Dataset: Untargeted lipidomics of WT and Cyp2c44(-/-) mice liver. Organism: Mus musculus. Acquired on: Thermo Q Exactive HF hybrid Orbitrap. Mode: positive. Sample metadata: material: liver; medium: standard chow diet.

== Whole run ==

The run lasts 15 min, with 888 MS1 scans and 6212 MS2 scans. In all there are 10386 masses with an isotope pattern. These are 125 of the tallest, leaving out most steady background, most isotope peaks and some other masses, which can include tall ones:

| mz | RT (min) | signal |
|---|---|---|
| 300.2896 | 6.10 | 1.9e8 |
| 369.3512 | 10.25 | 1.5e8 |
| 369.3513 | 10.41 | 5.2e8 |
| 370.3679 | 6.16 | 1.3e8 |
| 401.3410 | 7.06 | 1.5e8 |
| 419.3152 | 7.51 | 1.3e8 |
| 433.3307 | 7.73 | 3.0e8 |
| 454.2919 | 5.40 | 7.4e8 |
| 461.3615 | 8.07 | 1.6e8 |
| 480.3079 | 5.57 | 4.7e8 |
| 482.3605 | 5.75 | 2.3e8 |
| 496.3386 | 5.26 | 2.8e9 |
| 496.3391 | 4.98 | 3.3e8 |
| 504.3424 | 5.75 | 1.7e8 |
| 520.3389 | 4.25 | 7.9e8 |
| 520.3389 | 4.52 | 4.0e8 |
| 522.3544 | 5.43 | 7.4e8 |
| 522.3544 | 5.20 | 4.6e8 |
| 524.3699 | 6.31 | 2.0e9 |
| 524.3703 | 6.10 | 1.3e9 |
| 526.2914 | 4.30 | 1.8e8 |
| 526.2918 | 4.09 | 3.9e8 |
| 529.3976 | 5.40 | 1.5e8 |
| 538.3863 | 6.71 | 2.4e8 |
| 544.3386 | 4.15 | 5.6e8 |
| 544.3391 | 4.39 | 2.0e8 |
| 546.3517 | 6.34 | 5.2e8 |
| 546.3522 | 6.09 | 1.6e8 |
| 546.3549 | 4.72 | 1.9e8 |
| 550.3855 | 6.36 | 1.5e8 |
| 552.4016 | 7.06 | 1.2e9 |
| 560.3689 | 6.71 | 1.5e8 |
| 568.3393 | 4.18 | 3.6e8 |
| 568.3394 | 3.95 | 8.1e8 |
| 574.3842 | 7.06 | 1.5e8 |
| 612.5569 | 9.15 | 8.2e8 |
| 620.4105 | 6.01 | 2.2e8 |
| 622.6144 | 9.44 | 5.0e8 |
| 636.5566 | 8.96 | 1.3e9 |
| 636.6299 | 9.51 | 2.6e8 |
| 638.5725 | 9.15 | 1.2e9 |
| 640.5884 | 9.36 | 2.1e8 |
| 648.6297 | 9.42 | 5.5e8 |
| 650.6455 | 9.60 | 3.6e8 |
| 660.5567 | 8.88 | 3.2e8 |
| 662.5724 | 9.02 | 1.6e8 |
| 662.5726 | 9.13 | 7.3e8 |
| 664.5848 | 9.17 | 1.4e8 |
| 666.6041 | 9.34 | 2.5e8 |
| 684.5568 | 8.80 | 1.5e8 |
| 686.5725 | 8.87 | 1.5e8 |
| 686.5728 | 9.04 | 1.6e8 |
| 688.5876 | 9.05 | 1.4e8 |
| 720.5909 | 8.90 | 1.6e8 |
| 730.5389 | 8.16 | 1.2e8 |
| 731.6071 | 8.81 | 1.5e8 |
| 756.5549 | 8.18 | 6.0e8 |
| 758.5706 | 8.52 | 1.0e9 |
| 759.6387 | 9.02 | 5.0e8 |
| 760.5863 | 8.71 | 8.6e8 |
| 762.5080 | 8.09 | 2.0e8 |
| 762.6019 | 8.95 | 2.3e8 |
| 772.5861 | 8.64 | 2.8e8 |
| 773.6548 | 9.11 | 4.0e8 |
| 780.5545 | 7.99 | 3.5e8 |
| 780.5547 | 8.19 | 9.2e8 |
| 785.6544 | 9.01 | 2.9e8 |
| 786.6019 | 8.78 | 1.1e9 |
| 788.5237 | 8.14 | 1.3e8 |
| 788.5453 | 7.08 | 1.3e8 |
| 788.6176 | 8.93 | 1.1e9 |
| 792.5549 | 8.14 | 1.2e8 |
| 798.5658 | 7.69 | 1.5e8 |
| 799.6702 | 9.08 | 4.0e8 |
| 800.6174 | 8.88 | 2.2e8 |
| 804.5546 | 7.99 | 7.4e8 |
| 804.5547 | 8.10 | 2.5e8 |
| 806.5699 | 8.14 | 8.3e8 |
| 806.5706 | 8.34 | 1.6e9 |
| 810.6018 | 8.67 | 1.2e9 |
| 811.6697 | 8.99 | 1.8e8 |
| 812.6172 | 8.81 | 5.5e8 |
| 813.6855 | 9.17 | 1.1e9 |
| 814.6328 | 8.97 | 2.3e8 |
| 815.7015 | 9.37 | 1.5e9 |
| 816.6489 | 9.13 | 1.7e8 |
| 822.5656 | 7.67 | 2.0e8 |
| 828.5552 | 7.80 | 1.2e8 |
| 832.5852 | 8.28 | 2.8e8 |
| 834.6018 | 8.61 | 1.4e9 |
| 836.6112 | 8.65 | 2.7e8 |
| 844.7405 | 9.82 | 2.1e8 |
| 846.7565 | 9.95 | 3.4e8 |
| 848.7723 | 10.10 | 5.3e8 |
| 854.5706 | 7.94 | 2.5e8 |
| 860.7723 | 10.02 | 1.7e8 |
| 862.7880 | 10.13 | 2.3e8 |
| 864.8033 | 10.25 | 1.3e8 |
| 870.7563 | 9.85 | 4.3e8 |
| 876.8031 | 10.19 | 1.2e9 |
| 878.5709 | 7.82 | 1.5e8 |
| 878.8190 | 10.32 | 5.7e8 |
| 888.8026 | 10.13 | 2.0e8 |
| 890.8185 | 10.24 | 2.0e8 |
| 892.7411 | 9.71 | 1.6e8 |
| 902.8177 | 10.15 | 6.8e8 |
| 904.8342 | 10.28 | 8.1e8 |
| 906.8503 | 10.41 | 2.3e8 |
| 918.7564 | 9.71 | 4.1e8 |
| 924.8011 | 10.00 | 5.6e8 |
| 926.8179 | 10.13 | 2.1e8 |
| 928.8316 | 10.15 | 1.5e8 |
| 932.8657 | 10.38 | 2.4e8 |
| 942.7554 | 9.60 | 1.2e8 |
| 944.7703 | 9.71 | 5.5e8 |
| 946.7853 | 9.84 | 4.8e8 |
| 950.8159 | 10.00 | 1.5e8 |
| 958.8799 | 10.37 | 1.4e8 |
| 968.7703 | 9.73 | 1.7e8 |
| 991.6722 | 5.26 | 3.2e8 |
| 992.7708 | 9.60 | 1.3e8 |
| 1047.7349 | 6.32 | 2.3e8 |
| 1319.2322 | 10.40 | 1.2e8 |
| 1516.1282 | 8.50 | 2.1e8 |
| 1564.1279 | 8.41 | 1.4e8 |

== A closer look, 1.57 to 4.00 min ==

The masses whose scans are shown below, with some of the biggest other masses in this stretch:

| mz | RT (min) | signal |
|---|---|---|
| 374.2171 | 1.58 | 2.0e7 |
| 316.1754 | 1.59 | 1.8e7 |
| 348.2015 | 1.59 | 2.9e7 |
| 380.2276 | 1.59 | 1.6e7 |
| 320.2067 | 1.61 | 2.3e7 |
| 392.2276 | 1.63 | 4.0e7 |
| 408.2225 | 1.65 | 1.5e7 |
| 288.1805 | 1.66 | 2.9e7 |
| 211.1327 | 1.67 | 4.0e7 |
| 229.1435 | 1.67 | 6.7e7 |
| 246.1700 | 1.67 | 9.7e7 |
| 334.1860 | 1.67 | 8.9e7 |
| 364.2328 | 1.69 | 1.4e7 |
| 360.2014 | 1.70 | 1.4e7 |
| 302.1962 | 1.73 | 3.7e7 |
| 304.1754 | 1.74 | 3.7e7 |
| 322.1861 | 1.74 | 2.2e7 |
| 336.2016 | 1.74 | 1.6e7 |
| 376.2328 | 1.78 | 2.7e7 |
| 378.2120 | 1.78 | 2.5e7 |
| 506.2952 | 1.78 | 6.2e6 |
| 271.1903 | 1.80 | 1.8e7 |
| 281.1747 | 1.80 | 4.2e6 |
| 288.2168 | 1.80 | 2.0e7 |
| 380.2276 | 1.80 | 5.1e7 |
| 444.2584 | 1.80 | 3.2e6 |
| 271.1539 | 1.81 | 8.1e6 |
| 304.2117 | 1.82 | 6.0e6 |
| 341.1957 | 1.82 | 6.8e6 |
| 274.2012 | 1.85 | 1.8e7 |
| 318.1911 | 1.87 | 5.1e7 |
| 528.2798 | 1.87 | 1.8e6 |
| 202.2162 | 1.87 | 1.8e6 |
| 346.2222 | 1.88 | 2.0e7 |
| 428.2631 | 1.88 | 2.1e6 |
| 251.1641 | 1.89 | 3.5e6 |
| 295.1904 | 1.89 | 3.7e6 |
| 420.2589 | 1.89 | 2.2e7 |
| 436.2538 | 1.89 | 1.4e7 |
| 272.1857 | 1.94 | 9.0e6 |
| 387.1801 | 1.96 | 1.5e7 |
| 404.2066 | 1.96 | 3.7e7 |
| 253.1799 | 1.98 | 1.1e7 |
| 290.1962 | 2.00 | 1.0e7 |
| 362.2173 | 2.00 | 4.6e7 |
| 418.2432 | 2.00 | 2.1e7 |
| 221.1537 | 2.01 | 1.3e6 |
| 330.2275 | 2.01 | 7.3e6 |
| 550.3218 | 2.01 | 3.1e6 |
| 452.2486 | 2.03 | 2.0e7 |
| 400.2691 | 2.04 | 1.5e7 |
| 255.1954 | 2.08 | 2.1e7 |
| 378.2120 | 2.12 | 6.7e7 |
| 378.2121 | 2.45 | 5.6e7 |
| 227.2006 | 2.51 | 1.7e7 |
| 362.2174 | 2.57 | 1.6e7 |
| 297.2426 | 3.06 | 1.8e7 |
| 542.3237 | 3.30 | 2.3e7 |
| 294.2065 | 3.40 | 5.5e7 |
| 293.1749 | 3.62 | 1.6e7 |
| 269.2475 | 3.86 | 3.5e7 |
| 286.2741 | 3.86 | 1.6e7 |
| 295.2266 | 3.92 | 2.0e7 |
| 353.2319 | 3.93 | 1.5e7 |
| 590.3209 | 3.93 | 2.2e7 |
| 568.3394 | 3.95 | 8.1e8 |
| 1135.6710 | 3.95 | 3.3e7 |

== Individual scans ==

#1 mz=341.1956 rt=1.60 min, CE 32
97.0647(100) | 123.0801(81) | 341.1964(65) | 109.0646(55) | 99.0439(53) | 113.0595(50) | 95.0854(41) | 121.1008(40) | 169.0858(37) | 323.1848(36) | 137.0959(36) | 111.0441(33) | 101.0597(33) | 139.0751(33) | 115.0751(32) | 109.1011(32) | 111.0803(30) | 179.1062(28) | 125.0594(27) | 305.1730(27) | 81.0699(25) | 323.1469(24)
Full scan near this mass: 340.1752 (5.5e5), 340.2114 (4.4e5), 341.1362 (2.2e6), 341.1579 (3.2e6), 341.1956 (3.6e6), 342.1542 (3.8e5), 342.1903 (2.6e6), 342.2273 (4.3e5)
Tentative composition C18H29O6+. The spectrum may be mixed.
Peak formulas, by exact mass: 81.0699 = C6H9+; 95.0854 = C7H11+; 97.0647 = C6H9O+; 99.0439 = C5H7O2+; 101.0597 = C5H9O2+; 109.0646 = C7H9O+; 109.1011 = C8H13+; 111.0441 = C6H7O2+; 111.0803 = C7H11O+; 113.0595 = C6H9O2+; 115.0751 = C6H11O2+; 125.0594 = C7H9O2+; 137.0959 = C9H13O+; 139.0751 = C8H11O2+; 169.0858 = C9H13O3+ loss of C9H16O3; 179.1062 = C11H15O2+ loss of C7H14O4; 305.1730 = C18H25O4+ loss of 2 H2O; 323.1848 = C18H27O5+ loss of H2O; 341.1964 = precursor

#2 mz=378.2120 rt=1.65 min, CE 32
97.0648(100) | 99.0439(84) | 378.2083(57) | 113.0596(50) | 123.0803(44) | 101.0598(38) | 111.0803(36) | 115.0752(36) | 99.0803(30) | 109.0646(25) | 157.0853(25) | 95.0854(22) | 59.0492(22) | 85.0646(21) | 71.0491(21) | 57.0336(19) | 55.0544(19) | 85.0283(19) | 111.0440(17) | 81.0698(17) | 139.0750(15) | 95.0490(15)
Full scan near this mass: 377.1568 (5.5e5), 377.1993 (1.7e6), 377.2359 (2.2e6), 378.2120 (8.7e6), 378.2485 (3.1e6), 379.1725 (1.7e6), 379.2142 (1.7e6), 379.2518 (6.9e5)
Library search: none. Ranked ion formulas (unconfirmed): C17H32NO8+ 0.79. Under C17H32NO8+: fragment formulas: 157.0853 C8H13O3+, 139.0750 C8H11O2+, 115.0752 C6H11O2+, 113.0596 C6H9O2+, 111.0803 C7H11O+, 111.0440 C6H7O2+, 109.0646 C7H9O+, 101.0598 C5H9O2+, 99.0803 C6H11O+, 99.0439 C5H7O2+, 97.0648 C6H9O+, 95.0854 C7H11+, 95.0490 C6H7O+, 85.0646 C5H9O+, 85.0283 C4H5O2+, 81.0698 C6H9+, 71.0491 C4H7O+, 59.0492 C3H7O+, 57.0336 C3H5O+, 55.0544 C4H7+.

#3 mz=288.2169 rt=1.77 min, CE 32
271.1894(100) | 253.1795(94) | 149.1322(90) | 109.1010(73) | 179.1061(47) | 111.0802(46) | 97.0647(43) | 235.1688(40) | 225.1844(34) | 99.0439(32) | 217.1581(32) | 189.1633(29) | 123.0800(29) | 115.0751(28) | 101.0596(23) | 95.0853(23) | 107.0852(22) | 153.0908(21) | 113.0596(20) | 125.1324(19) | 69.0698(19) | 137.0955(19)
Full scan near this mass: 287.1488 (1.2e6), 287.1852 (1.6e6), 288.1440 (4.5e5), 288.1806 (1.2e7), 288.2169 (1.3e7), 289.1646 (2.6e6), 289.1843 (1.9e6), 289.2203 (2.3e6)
C15H30NO4+; most likely C15H26O4 as [M+NH4]+. No structure assigned.
Peak formulas, by exact mass: 69.0698 = C5H9+; 95.0853 = C7H11+ loss of C8H19NO4; 97.0647 = C6H9O+ loss of C9H21NO3; 99.0439 = C5H7O2+ loss of C10H23NO2; 101.0596 = C5H9O2+ loss of C10H21NO2; 107.0852 = C8H11+; 109.1010 = C8H13+ loss of C7H17NO4; 111.0802 = C7H11O+ loss of C8H19NO3; 113.0596 = C6H9O2+ loss of C9H21NO2; 115.0751 = C6H11O2+ loss of C9H19NO2; 125.1324 = C9H17+ loss of C6H13NO4; 137.0955 = C9H13O+; 149.1322 = C11H17+; 153.0908 = C9H13O2+; 189.1633 = C14H21+; 217.1581 = C15H21O+; 225.1844 = C14H25O2+ loss of CH5NO2; 235.1688 = C15H23O2+ loss of 2 H2O + NH3; 253.1795 = C15H25O3+ loss of H2O + NH3; 271.1894 = C15H27O4+ loss of NH3

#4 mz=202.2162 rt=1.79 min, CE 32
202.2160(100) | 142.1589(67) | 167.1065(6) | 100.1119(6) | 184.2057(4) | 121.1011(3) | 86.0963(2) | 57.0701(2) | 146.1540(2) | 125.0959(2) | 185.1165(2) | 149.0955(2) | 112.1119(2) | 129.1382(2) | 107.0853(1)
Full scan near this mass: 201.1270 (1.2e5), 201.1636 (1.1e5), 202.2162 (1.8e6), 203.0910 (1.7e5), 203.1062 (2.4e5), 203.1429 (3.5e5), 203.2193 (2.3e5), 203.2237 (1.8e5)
C12H28NO+; most likely C12H27NO as [M+H]+. No structure assigned.
Peak formulas, by exact mass: 100.1119 = C6H14N+ loss of C6H14O; 142.1589 = C9H20N+ loss of C3H8O; 184.2057 = C12H26N+ loss of H2O; 202.2160 = precursor
Structure candidates for C12H27NO [M+H]+, most likely first: 16% 4-(dibutylamino)butan-2-ol, CCCCN(CCCC)CCC(C)O (in silico); 84% not listed

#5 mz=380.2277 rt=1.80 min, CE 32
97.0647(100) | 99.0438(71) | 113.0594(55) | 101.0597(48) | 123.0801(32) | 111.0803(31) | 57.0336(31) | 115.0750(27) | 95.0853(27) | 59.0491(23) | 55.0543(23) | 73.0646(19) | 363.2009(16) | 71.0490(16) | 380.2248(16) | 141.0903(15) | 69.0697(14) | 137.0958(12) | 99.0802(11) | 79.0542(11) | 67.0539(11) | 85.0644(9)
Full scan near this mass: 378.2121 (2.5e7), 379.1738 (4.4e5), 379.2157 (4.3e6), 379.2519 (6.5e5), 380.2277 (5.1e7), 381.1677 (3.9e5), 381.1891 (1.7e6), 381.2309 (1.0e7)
C17H34NO8+; most likely C17H30O8 as [M+NH4]+. No structure assigned.
Peak formulas, by exact mass: 55.0543 = C4H7+; 57.0336 = C3H5O+; 59.0491 = C3H7O+; 67.0539 = C5H7+; 69.0697 = C5H9+; 71.0490 = C4H7O+; 73.0646 = C4H9O+; 79.0542 = C6H7+; 85.0644 = C5H9O+; 95.0853 = C7H11+; 97.0647 = C6H9O+; 99.0438 = C5H7O2+; 99.0802 = C6H11O+; 101.0597 = C5H9O2+; 111.0803 = C7H11O+; 113.0594 = C6H9O2+; 115.0750 = C6H11O2+; 137.0958 = C9H13O+; 141.0903 = C8H13O2+; 363.2009 = C17H31O8+ loss of NH3; 380.2248 = precursor

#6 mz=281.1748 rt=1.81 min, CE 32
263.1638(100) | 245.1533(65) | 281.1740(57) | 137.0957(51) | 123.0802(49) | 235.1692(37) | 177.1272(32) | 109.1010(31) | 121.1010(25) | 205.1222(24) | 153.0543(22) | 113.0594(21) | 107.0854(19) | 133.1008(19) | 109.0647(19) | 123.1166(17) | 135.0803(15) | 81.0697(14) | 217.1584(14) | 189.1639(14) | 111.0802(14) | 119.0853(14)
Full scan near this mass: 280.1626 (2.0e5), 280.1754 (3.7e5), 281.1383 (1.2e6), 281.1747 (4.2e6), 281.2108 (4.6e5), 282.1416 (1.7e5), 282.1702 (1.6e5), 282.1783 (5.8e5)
The ion is C16H25O4+.
Peak formulas, by exact mass: 81.0697 = C6H9+; 107.0854 = C8H11+ loss of C8H14O4; 109.0647 = C7H9O+ loss of C9H16O3; 109.1010 = C8H13+ loss of C8H12O4; 111.0802 = C7H11O+ loss of C9H14O3; 113.0594 = C6H9O2+ loss of C10H16O2; 119.0853 = C9H11+ loss of C7H14O4; 133.1008 = C10H13+ loss of C6H12O4; 135.0803 = C9H11O+ loss of C7H14O3; 137.0957 = C9H13O+ loss of C7H12O3; 153.0543 = C8H9O3+ loss of C8H16O; 177.1272 = C12H17O+ loss of C4H8O3; 189.1639 = C14H21+ loss of C2H4O4; 205.1222 = C13H17O2+ loss of C3H8O2; 217.1584 = C15H21O+ loss of CH2O2 + H2O; 235.1692 = C15H23O2+ loss of CH2O2; 245.1533 = C16H21O2+ loss of 2 H2O; 263.1638 = C16H23O3+ loss of H2O; 281.1740 = precursor

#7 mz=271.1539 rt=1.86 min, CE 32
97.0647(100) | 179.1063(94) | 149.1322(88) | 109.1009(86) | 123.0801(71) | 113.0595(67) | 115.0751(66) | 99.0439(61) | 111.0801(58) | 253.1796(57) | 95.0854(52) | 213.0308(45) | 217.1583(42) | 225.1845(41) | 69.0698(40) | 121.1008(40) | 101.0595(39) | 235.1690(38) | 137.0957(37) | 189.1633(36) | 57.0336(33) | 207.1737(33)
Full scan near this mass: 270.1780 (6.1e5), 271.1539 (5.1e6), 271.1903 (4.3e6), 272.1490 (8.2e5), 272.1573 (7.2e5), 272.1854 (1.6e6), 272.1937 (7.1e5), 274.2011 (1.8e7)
C14H23O5+; most likely C14H22O5 as [M+H]+. No structure assigned. The spectrum may be mixed.
Peak formulas, by exact mass: 57.0336 = C3H5O+; 69.0698 = C5H9+; 95.0854 = C7H11+ loss of C7H12O5; 97.0647 = C6H9O+ loss of C8H14O4; 99.0439 = C5H7O2+ loss of C9H16O3; 101.0595 = C5H9O2+ loss of C9H14O3; 109.1009 = C8H13+ loss of C6H10O5; 111.0801 = C7H11O+ loss of C7H12O4; 113.0595 = C6H9O2+ loss of C8H14O3; 115.0751 = C6H11O2+ loss of C8H12O3; 137.0957 = C9H13O+ loss of C5H10O4; 149.1322 = C11H17+ loss of C3H6O5; 179.1063 = C11H15O2+ loss of C3H8O3

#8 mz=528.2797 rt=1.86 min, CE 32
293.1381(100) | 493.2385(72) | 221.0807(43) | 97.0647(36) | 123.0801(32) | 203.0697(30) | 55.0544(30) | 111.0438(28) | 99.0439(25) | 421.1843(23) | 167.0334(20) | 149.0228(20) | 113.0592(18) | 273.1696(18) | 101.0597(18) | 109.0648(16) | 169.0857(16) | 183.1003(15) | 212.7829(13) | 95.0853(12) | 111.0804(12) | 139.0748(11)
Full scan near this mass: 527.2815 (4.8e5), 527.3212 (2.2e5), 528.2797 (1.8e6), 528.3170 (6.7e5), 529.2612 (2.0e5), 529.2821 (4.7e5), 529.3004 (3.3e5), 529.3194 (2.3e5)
C26H42NO10+; most likely C26H38O10 as [M+NH4]+. No structure assigned.
Peak formulas, by exact mass: 55.0544 = C4H7+; 95.0853 = C7H11+; 97.0647 = C6H9O+; 99.0439 = C5H7O2+; 101.0597 = C5H9O2+; 109.0648 = C7H9O+; 111.0438 = C6H7O2+; 111.0804 = C7H11O+; 113.0592 = C6H9O2+; 139.0748 = C8H11O2+; 149.0228 = C8H5O3+; 167.0334 = C8H7O4+; 169.0857 = C9H13O3+; 183.1003 = C10H15O3+; 203.0697 = C12H11O3+; 221.0807 = C12H13O4+; 273.1696 = C14H25O5+; 293.1381 = C16H21O5+

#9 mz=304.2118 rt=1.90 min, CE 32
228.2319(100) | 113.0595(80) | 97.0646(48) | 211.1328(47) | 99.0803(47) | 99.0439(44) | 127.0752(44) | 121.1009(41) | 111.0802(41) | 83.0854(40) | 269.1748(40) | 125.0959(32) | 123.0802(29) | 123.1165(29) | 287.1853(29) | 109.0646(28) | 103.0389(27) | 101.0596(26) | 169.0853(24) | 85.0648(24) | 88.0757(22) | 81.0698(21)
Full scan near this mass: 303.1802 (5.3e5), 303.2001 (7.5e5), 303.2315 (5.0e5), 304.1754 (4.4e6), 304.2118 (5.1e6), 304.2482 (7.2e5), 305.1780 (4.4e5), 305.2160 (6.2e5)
The ion is C15H30NO5+.
Peak formulas, by exact mass: 81.0698 = C6H9+; 83.0854 = C6H11+; 85.0648 = C5H9O+; 97.0646 = C6H9O+; 99.0439 = C5H7O2+; 99.0803 = C6H11O+; 101.0596 = C5H9O2+; 103.0389 = C4H7O3+; 109.0646 = C7H9O+; 111.0802 = C7H11O+ loss of C8H19NO4; 113.0595 = C6H9O2+ loss of C9H21NO3; 125.0959 = C8H13O+ loss of C7H17NO4; 127.0752 = C7H11O2+ loss of C8H19NO3; 211.1328 = C12H19O3+; 269.1748 = C15H25O4+ loss of H2O + NH3; 287.1853 = C15H27O5+ loss of NH3

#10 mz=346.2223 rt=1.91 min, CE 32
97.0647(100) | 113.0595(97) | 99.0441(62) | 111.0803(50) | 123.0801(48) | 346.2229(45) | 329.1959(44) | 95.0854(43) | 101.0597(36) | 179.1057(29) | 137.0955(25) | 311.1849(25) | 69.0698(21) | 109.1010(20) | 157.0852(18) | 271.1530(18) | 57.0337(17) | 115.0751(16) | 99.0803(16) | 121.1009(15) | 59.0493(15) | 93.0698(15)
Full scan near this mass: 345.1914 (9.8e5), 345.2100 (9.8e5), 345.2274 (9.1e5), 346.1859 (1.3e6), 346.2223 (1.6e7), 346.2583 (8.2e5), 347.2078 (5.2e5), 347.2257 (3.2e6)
The ion is C17H32NO6+.
Peak formulas, by exact mass: 57.0337 = C3H5O+; 59.0493 = C3H7O+; 69.0698 = C5H9+; 93.0698 = C7H9+; 95.0854 = C7H11+; 97.0647 = C6H9O+; 99.0441 = C5H7O2+; 99.0803 = C6H11O+; 101.0597 = C5H9O2+; 109.1010 = C8H13+; 111.0803 = C7H11O+; 113.0595 = C6H9O2+; 115.0751 = C6H11O2+; 137.0955 = C9H13O+; 157.0852 = C8H13O3+ loss of C9H19NO3; 179.1057 = C11H15O2+; 271.1530 = C14H23O5+ loss of C3H9NO; 311.1849 = C17H27O5+ loss of H2O + NH3; 329.1959 = C17H29O6+ loss of NH3; 346.2229 = precursor

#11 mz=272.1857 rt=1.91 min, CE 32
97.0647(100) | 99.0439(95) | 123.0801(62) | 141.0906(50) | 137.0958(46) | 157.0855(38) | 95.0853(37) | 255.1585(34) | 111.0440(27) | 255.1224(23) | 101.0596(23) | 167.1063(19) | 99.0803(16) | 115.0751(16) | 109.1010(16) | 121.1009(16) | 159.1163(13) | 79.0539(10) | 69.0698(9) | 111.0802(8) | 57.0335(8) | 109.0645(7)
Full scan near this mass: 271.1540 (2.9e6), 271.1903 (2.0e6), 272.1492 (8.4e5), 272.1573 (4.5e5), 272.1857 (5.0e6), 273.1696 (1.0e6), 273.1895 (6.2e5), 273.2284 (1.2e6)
The ion is C14H26NO4+.
Peak formulas, by exact mass: 57.0335 = C3H5O+; 69.0698 = C5H9+; 79.0539 = C6H7+ loss of C8H19NO4; 95.0853 = C7H11+ loss of C7H15NO4; 97.0647 = C6H9O+ loss of C8H17NO3; 99.0439 = C5H7O2+ loss of C9H19NO2; 99.0803 = C6H11O+ loss of C8H15NO3; 101.0596 = C5H9O2+ loss of C9H17NO2; 109.0645 = C7H9O+ loss of C7H17NO3; 109.1010 = C8H13+ loss of C6H13NO4; 111.0440 = C6H7O2+ loss of C8H19NO2; 111.0802 = C7H11O+ loss of C7H15NO3; 115.0751 = C6H11O2+ loss of C8H15NO2; 137.0958 = C9H13O+ loss of C5H13NO3; 141.0906 = C8H13O2+ loss of C6H13NO2; 157.0855 = C8H13O3+ loss of C6H13NO; 159.1163 = C12H15+; 167.1063 = C10H15O2+ loss of C4H11NO2; 255.1585 = C14H23O4+ loss of NH3

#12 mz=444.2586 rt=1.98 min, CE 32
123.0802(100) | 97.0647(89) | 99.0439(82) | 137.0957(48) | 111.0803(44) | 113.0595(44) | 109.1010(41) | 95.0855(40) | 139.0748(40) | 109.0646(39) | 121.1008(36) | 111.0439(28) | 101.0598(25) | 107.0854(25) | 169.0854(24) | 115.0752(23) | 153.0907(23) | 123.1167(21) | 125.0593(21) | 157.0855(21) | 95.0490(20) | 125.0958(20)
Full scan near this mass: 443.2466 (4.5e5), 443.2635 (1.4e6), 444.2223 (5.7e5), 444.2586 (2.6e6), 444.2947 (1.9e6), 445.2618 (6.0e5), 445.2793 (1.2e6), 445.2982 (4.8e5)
Tentative composition C20H39NNaO8+. Another ion of the same compound would help confirm this. The spectrum may be mixed.
Peak formulas, by exact mass: 95.0490 = C6H7O+; 95.0855 = C7H11+; 97.0647 = C6H9O+; 99.0439 = C5H7O2+; 101.0598 = C5H9O2+; 107.0854 = C8H11+; 109.0646 = C7H9O+; 109.1010 = C8H13+; 111.0439 = C6H7O2+; 111.0803 = C7H11O+; 113.0595 = C6H9O2+; 115.0752 = C6H11O2+; 125.0593 = C7H9O2+; 125.0958 = C8H13O+; 137.0957 = C9H13O+; 139.0748 = C8H11O2+; 153.0907 = C9H13O2+; 157.0855 = C8H13O3+; 169.0854 = C9H13O3+

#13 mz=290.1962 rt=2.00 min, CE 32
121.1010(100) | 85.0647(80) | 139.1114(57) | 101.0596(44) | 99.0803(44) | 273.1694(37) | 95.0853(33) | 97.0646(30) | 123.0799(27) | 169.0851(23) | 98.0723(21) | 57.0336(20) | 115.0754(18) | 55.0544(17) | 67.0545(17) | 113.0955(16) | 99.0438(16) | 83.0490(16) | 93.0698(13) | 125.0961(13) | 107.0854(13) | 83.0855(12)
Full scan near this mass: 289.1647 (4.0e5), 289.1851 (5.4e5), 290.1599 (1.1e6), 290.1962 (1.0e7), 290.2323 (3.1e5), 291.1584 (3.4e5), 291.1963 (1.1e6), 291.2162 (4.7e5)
The ion is C14H28NO5+.
Peak formulas, by exact mass: 55.0544 = C4H7+; 57.0336 = C3H5O+; 67.0545 = C5H7+; 83.0490 = C5H7O+; 83.0855 = C6H11+; 85.0647 = C5H9O+; 93.0698 = C7H9+; 95.0853 = C7H11+ loss of C7H17NO5; 97.0646 = C6H9O+ loss of C8H19NO4; 99.0438 = C5H7O2+ loss of C9H21NO3; 99.0803 = C6H11O+ loss of C8H17NO4; 101.0596 = C5H9O2+ loss of C9H19NO3; 107.0854 = C8H11+; 113.0955 = C7H13O+ loss of C7H15NO4; 115.0754 = C6H11O2+ loss of C8H17NO3; 125.0961 = C8H13O+ loss of C6H15NO4; 139.1114 = C9H15O+ loss of C5H13NO4; 273.1694 = C14H25O5+ loss of NH3

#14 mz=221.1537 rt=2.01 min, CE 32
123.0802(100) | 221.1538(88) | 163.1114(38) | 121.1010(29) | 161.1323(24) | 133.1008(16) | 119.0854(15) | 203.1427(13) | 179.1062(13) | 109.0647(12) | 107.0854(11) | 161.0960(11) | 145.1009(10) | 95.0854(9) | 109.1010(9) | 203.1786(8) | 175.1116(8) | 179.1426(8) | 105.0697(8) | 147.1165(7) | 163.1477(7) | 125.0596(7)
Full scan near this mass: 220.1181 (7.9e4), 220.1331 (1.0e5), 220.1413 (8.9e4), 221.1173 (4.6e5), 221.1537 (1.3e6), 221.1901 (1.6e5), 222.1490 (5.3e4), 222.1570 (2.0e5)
The ion is C14H21O2+.
Peak formulas, by exact mass: 95.0854 = C7H11+ loss of C7H10O2; 105.0697 = C8H9+ loss of C6H12O2; 107.0854 = C8H11+ loss of C6H10O2; 109.0647 = C7H9O+ loss of C7H12O; 109.1010 = C8H13+ loss of C6H8O2; 119.0854 = C9H11+ loss of C5H10O2; 125.0596 = C7H9O2+ loss of C7H12; 133.1008 = C10H13+ loss of C4H8O2; 145.1009 = C11H13+ loss of C3H8O2; 147.1165 = C11H15+ loss of C3H6O2; 161.0960 = C11H13O+ loss of C3H8O; 161.1323 = C12H17+ loss of C2H4O2; 163.1114 = C11H15O+ loss of C3H6O; 163.1477 = C12H19+ loss of C2H2O2; 175.1116 = C12H15O+ loss of C2H6O; 179.1062 = C11H15O2+ loss of C3H6; 179.1426 = C12H19O+ loss of C2H2O; 203.1427 = C14H19O+ loss of H2O; 221.1538 = precursor

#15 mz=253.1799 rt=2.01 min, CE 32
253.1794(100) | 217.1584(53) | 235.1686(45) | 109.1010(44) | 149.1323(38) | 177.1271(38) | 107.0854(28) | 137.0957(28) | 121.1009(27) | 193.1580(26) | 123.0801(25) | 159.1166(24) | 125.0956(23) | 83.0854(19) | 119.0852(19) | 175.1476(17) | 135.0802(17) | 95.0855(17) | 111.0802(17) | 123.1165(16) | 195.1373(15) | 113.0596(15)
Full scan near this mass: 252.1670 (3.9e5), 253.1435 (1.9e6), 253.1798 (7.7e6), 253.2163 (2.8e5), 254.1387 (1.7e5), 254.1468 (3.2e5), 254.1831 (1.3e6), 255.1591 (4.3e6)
The ion is C15H25O3+.
Peak formulas, by exact mass: 83.0854 = C6H11+ loss of C9H14O3; 95.0855 = C7H11+ loss of C8H14O3; 107.0854 = C8H11+ loss of C7H14O3; 109.1010 = C8H13+ loss of C7H12O3; 111.0802 = C7H11O+ loss of C8H14O2; 113.0596 = C6H9O2+ loss of C9H16O; 119.0852 = C9H11+ loss of C6H14O3; 125.0956 = C8H13O+ loss of C7H12O2; 135.0802 = C9H11O+ loss of C6H14O2; 137.0957 = C9H13O+ loss of C6H12O2; 149.1323 = C11H17+ loss of C4H8O3; 159.1166 = C12H15+; 175.1476 = C13H19+ loss of C2H6O3; 177.1271 = C12H17O+ loss of C3H8O2; 193.1580 = C13H21O+ loss of C2H4O2; 195.1373 = C12H19O2+ loss of C3H6O; 217.1584 = C15H21O+ loss of 2 H2O; 235.1686 = C15H23O2+ loss of H2O; 253.1794 = precursor

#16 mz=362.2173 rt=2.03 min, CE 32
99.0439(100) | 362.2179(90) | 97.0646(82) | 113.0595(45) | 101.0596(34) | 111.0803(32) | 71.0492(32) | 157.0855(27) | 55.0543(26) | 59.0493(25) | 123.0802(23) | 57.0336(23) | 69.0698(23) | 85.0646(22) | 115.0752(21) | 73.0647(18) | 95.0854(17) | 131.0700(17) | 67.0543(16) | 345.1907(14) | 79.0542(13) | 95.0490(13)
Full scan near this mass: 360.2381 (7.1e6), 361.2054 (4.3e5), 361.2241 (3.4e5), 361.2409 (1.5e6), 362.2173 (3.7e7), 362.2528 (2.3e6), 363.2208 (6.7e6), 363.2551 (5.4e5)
Tentative composition C17H32NO7+.
Peak formulas, by exact mass: 55.0543 = C4H7+; 57.0336 = C3H5O+; 59.0493 = C3H7O+; 67.0543 = C5H7+; 69.0698 = C5H9+; 71.0492 = C4H7O+; 73.0647 = C4H9O+; 79.0542 = C6H7+; 85.0646 = C5H9O+; 95.0490 = C6H7O+; 95.0854 = C7H11+; 97.0646 = C6H9O+; 99.0439 = C5H7O2+; 101.0596 = C5H9O2+; 111.0803 = C7H11O+; 113.0595 = C6H9O2+; 115.0752 = C6H11O2+; 131.0700 = C6H11O3+; 157.0855 = C8H13O3+; 345.1907 = C17H29O7+ loss of NH3; 362.2179 = precursor

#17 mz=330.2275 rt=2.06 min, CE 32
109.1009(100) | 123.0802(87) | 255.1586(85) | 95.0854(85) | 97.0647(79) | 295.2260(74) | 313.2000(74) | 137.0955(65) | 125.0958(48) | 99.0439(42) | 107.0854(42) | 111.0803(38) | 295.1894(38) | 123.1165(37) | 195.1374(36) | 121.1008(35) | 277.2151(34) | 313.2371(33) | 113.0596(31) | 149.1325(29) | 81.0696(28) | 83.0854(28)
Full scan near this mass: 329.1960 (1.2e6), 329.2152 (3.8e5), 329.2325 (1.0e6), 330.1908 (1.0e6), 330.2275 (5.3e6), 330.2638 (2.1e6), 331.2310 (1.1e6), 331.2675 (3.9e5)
The ion is C17H32NO5+.
Peak formulas, by exact mass: 81.0696 = C6H9+; 83.0854 = C6H11+; 95.0854 = C7H11+; 97.0647 = C6H9O+; 99.0439 = C5H7O2+; 107.0854 = C8H11+; 109.1009 = C8H13+; 111.0803 = C7H11O+; 113.0596 = C6H9O2+; 125.0958 = C8H13O+; 137.0955 = C9H13O+ loss of C8H19NO4; 149.1325 = C11H17+ loss of C6H15NO5; 195.1374 = C12H19O2+ loss of C5H13NO3; 255.1586 = C14H23O4+ loss of C3H9NO; 295.1894 = C17H27O4+ loss of H2O + NH3; 313.2000 = C17H29O5+ loss of NH3

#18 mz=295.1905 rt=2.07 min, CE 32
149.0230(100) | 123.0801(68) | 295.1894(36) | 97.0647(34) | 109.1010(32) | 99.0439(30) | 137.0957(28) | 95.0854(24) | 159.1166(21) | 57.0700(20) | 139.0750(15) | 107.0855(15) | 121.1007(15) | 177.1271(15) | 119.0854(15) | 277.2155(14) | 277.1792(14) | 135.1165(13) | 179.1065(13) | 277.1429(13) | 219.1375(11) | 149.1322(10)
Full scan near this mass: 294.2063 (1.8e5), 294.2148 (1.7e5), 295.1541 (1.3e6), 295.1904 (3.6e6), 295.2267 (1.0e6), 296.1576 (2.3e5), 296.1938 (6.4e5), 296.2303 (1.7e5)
The ion is C17H27O4+.
Peak formulas, by exact mass: 57.0700 = C4H9+; 95.0854 = C7H11+; 97.0647 = C6H9O+ loss of C11H18O3; 99.0439 = C5H7O2+ loss of C12H20O2; 107.0855 = C8H11+ loss of C9H16O4; 109.1010 = C8H13+ loss of C9H14O4; 119.0854 = C9H11+ loss of C8H16O4; 135.1165 = C10H15+ loss of C7H12O4; 137.0957 = C9H13O+ loss of C8H14O3; 139.0750 = C8H11O2+ loss of C9H16O2; 149.0230 = C8H5O3+; 149.1322 = C11H17+ loss of C6H10O4; 159.1166 = C12H15+ loss of C5H12O4; 177.1271 = C12H17O+ loss of C5H10O3; 179.1065 = C11H15O2+ loss of C6H12O2; 219.1375 = C14H19O2+ loss of C3H8O2; 277.1792 = C17H25O3+ loss of H2O; 295.1894 = precursor

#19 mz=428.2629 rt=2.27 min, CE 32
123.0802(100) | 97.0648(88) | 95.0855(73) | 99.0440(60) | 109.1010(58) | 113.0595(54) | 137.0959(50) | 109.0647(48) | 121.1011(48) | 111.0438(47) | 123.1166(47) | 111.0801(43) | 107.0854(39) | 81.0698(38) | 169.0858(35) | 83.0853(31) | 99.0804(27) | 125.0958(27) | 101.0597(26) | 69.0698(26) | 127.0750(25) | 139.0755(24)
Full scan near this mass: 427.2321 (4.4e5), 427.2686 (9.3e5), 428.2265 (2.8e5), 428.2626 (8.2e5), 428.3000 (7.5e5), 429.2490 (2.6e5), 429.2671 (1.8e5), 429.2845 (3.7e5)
Tentative composition C22H38NO7+. The spectrum may be mixed.
Peak formulas, by exact mass: 69.0698 = C5H9+; 81.0698 = C6H9+; 83.0853 = C6H11+; 95.0855 = C7H11+; 97.0648 = C6H9O+; 99.0440 = C5H7O2+; 99.0804 = C6H11O+; 101.0597 = C5H9O2+; 107.0854 = C8H11+; 109.0647 = C7H9O+; 109.1010 = C8H13+; 111.0438 = C6H7O2+; 111.0801 = C7H11O+; 113.0595 = C6H9O2+; 125.0958 = C8H13O+; 127.0750 = C7H11O2+; 137.0959 = C9H13O+; 139.0755 = C8H11O2+; 169.0858 = C9H13O3+

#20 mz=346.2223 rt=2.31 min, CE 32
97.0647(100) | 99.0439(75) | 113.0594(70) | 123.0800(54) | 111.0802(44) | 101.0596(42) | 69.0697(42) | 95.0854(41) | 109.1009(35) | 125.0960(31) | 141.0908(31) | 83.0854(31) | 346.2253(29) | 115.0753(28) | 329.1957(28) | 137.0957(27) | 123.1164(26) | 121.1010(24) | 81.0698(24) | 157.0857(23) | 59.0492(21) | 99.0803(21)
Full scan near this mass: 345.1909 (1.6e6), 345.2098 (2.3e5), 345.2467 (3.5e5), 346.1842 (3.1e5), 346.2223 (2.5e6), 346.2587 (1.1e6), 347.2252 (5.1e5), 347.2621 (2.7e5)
The ion is C17H32NO6+.
Peak formulas, by exact mass: 59.0492 = C3H7O+; 69.0697 = C5H9+; 81.0698 = C6H9+; 83.0854 = C6H11+; 95.0854 = C7H11+; 97.0647 = C6H9O+; 99.0439 = C5H7O2+; 99.0803 = C6H11O+; 101.0596 = C5H9O2+; 109.1009 = C8H13+; 111.0802 = C7H11O+; 113.0594 = C6H9O2+; 115.0753 = C6H11O2+; 125.0960 = C8H13O+; 137.0957 = C9H13O+; 141.0908 = C8H13O2+; 157.0857 = C8H13O3+ loss of C9H19NO3; 329.1957 = C17H29O6+ loss of NH3; 346.2253 = precursor

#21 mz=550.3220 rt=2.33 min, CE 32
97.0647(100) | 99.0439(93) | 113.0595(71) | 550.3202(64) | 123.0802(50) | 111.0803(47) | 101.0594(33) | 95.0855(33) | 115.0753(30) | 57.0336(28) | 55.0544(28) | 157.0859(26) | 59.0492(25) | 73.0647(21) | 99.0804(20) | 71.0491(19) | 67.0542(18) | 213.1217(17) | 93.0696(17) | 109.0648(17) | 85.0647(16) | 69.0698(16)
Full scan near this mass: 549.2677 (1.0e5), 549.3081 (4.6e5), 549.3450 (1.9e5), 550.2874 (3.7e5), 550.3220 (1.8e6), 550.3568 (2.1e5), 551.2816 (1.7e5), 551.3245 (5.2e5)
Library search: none. Ranked ion formulas (unconfirmed): C26H48NO11+ 0.47. By mass alone: 95.0855 C7H11+, 93.0696 C7H9+, 69.0698 C5H9+, 67.0542 C5H7+, 59.0492 C3H7O+, 57.0336 C3H5O+, 55.0544 C4H7+.

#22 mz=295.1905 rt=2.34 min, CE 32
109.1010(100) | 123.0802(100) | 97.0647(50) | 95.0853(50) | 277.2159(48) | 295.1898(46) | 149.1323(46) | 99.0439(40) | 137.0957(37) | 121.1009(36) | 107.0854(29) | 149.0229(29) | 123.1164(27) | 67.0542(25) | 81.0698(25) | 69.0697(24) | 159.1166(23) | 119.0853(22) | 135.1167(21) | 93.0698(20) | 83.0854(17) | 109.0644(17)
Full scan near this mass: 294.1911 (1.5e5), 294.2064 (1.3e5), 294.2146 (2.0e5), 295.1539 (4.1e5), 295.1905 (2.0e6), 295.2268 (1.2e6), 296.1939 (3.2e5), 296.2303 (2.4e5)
The ion is C17H27O4+.
Peak formulas, by exact mass: 67.0542 = C5H7+; 69.0697 = C5H9+; 81.0698 = C6H9+; 83.0854 = C6H11+; 93.0698 = C7H9+; 95.0853 = C7H11+; 97.0647 = C6H9O+ loss of C11H18O3; 99.0439 = C5H7O2+ loss of C12H20O2; 107.0854 = C8H11+ loss of C9H16O4; 109.0644 = C7H9O+ loss of C10H18O3; 109.1010 = C8H13+ loss of C9H14O4; 119.0853 = C9H11+ loss of C8H16O4; 135.1167 = C10H15+ loss of C7H12O4; 137.0957 = C9H13O+ loss of C8H14O3; 149.0229 = C8H5O3+; 149.1323 = C11H17+ loss of C6H10O4; 159.1166 = C12H15+ loss of C5H12O4; 295.1898 = precursor

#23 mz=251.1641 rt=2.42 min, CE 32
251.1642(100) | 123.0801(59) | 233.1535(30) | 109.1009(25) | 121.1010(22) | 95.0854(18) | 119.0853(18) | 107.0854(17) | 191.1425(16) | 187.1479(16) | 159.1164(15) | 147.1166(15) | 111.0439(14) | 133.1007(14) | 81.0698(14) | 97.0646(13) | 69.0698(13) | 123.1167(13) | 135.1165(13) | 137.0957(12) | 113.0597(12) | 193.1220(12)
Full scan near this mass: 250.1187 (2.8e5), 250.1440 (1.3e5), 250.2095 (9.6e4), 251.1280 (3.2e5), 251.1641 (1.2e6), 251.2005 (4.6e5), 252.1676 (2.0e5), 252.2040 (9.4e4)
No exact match. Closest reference: 5-hydroxyculmorin, CC1(C)C(O)CCC2(C)C3C(O)CC2(C)C(O)C31 ([M+H-H2O]+ 237.1849), shifted by +13.9793 (+O -H2). Ion formula C15H23O3+. Suggests CH2 oxidized to a carbonyl. Treat the relationship as a lead only.
Peak formulas, by exact mass: 69.0698 = C5H9+ loss of C10H14O3; 81.0698 = C6H9+ loss of C9H14O3; 95.0854 = C7H11+ loss of C8H12O3; 97.0646 = C6H9O+ loss of C9H14O2; 107.0854 = C8H11+ loss of C7H12O3; 109.1009 = C8H13+ loss of C7H10O3; 111.0439 = C6H7O2+ loss of C9H16O; 113.0597 = C6H9O2+ loss of C9H14O; 119.0853 = C9H11+ loss of C6H12O3; 133.1007 = C10H13+ loss of C5H10O3; 135.1165 = C10H15+ loss of C5H8O3; 137.0957 = C9H13O+ loss of C6H10O2; 147.1166 = C11H15+ loss of C4H8O3; 159.1164 = C12H15+ loss of C3H8O3; 191.1425 = C13H19O+ loss of C2H4O2; 233.1535 = C15H21O2+ loss of H2O; 251.1642 = precursor

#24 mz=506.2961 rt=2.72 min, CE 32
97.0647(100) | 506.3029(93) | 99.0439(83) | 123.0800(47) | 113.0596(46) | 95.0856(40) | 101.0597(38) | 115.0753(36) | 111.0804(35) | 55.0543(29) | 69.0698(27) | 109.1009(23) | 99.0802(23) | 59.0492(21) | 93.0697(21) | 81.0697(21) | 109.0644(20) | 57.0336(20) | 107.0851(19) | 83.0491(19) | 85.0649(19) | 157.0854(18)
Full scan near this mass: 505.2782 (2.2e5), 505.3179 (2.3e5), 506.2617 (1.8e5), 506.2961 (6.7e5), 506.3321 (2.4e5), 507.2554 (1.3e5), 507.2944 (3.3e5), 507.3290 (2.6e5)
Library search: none. Ranked ion formulas (unconfirmed): C24H44NO10+ 0.47. By mass alone: 109.1009 C8H13+, 107.0851 C8H11+, 95.0856 C7H11+, 93.0697 C7H9+, 81.0697 C6H9+, 69.0698 C5H9+, 59.0492 C3H7O+, 57.0336 C3H5O+, 55.0543 C4H7+.

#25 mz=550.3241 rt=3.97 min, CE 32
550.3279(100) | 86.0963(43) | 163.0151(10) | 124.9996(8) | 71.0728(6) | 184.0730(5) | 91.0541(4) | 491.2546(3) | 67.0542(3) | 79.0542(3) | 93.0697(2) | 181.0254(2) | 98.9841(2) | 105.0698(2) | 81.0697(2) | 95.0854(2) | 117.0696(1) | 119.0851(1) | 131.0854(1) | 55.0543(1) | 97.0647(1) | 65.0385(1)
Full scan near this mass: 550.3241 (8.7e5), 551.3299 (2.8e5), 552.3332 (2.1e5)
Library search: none. No formula scored well. By mass alone: 105.0698 C8H9+, 93.0697 C7H9+, 91.0541 C7H7+, 86.0963 C5H12N+, 79.0542 C6H7+, 67.0542 C5H7+.

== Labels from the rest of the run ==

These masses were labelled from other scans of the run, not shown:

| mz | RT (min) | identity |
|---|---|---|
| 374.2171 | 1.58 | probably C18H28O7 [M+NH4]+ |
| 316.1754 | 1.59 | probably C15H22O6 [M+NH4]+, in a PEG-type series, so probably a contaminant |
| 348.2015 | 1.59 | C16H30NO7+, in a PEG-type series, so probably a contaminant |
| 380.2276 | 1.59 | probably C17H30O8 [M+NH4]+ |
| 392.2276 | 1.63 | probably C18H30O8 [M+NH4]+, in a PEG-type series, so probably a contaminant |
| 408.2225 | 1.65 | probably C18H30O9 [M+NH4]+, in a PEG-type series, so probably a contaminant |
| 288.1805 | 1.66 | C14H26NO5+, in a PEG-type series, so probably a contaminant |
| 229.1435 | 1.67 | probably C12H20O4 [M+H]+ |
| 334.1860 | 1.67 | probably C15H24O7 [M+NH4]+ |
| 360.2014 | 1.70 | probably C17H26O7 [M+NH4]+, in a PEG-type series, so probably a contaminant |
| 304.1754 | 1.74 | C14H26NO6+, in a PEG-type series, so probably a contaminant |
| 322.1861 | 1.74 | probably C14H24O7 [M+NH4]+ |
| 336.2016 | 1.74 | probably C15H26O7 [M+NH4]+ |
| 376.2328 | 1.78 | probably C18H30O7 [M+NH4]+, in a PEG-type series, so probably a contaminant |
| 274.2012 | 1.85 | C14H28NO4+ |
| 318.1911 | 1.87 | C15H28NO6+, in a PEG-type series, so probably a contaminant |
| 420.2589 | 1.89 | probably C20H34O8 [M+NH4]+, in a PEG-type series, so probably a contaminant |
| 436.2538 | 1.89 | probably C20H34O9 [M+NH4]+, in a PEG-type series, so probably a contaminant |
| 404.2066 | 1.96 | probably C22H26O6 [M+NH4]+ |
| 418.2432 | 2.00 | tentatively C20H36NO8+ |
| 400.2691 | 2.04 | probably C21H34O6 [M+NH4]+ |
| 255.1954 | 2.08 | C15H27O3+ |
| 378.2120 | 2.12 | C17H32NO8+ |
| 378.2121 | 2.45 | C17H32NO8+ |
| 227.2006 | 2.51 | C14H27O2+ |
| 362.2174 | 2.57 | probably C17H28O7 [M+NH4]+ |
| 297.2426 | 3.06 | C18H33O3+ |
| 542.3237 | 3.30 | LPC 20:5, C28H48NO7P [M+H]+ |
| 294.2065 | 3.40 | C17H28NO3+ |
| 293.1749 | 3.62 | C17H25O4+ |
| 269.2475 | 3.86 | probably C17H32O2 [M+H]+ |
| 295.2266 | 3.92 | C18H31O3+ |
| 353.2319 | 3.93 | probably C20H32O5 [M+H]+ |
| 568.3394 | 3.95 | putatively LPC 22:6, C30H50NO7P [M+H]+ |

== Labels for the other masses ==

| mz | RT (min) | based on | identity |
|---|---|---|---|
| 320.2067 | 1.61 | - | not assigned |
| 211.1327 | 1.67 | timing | probably [M+H-H2O]+ of the molecule that gives 229.1435 (C12H20O4) |
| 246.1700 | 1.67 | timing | probably [M+NH4]+ of the molecule that gives 229.1435 (C12H20O4) |
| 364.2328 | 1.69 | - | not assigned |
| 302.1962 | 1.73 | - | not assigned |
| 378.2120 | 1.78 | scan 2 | not assigned |
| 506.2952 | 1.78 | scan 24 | not assigned |
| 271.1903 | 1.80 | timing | probably [M+H]+ of the molecule that gives 288.2168 (C15H26O4) |
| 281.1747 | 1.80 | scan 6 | C16H25O4+ |
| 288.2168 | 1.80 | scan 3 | probably C15H26O4 [M+NH4]+ |
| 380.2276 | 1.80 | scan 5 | probably C17H30O8 [M+NH4]+ |
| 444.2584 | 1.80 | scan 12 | tentatively C20H39NNaO8+ (the spectrum may be mixed) |
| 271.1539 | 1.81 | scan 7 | probably C14H22O5 [M+H]+ (the spectrum may be mixed) |
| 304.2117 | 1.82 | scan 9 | C15H30NO5+ |
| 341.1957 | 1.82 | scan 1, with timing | probably [M+H-H2O]+ of the molecule that gives 376.2328 (C18H30O7), in a PEG-type series, so probably a contaminant |
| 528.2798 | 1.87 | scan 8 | probably C26H38O10 [M+NH4]+ |
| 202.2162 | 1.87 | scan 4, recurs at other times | probably C12H27NO [M+H]+ (perhaps background, or a peak's tail) |
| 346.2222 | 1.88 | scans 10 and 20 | C17H32NO6+ |
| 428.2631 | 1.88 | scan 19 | tentatively C22H38NO7+ (the spectrum may be mixed) |
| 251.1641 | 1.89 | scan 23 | C15H23O3+ |
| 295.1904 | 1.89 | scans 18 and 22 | C17H27O4+ |
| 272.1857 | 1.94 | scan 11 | C14H26NO4+ |
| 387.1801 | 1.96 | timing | probably [M+H]+ of the molecule that gives 404.2066 (C22H26O6) |
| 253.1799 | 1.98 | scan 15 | C15H25O3+ |
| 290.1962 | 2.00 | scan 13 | C14H28NO5+ |
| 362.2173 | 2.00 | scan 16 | tentatively C17H32NO7+, in a PEG-type series, so probably a contaminant |
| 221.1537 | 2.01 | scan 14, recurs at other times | C14H21O2+ (perhaps background, or a peak's tail) |
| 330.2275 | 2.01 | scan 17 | C17H32NO5+ |
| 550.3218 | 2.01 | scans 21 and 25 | not assigned |
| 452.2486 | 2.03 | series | likely a PEG-type polymer or detergent, in a series with steps of C2H4O |
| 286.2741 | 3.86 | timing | probably [M+NH4]+ of the molecule that gives 269.2475 (C17H32O2) |
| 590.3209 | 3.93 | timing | probably [M+Na]+ of the molecule that gives 568.3394 (putatively LPC 22:6) |
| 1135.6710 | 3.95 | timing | probably [2M+H]+ of the molecule that gives 568.3394 (putatively LPC 22:6) |

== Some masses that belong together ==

- At 1.67 min, 3 masses probably come from one molecule, C12H20O4: 229.1435 [M+H]+, 246.1700 [M+NH4]+ and 211.1327 [M+H-H2O]+.
- At 1.78 min, 2 masses probably come from one molecule, C18H30O7, in a PEG-type series, so probably a contaminant: 376.2328 [M+NH4]+ and 341.1957 [M+H-H2O]+.
- At 1.80 min, 2 masses probably come from one molecule, C15H26O4: 288.2168 [M+NH4]+ and 271.1903 [M+H]+.
- At 1.96 min, 2 masses probably come from one molecule, C22H26O6: 404.2066 [M+NH4]+ and 387.1801 [M+H]+.
- At 3.86 min, 2 masses probably come from one molecule, C17H32O2: 269.2475 [M+H]+ and 286.2741 [M+NH4]+.
- At 3.95 min, 3 masses probably come from one molecule, putatively LPC 22:6 (C30H50NO7P): 568.3394 [M+H]+, 590.3209 [M+Na]+ and 1135.6710 [2M+H]+.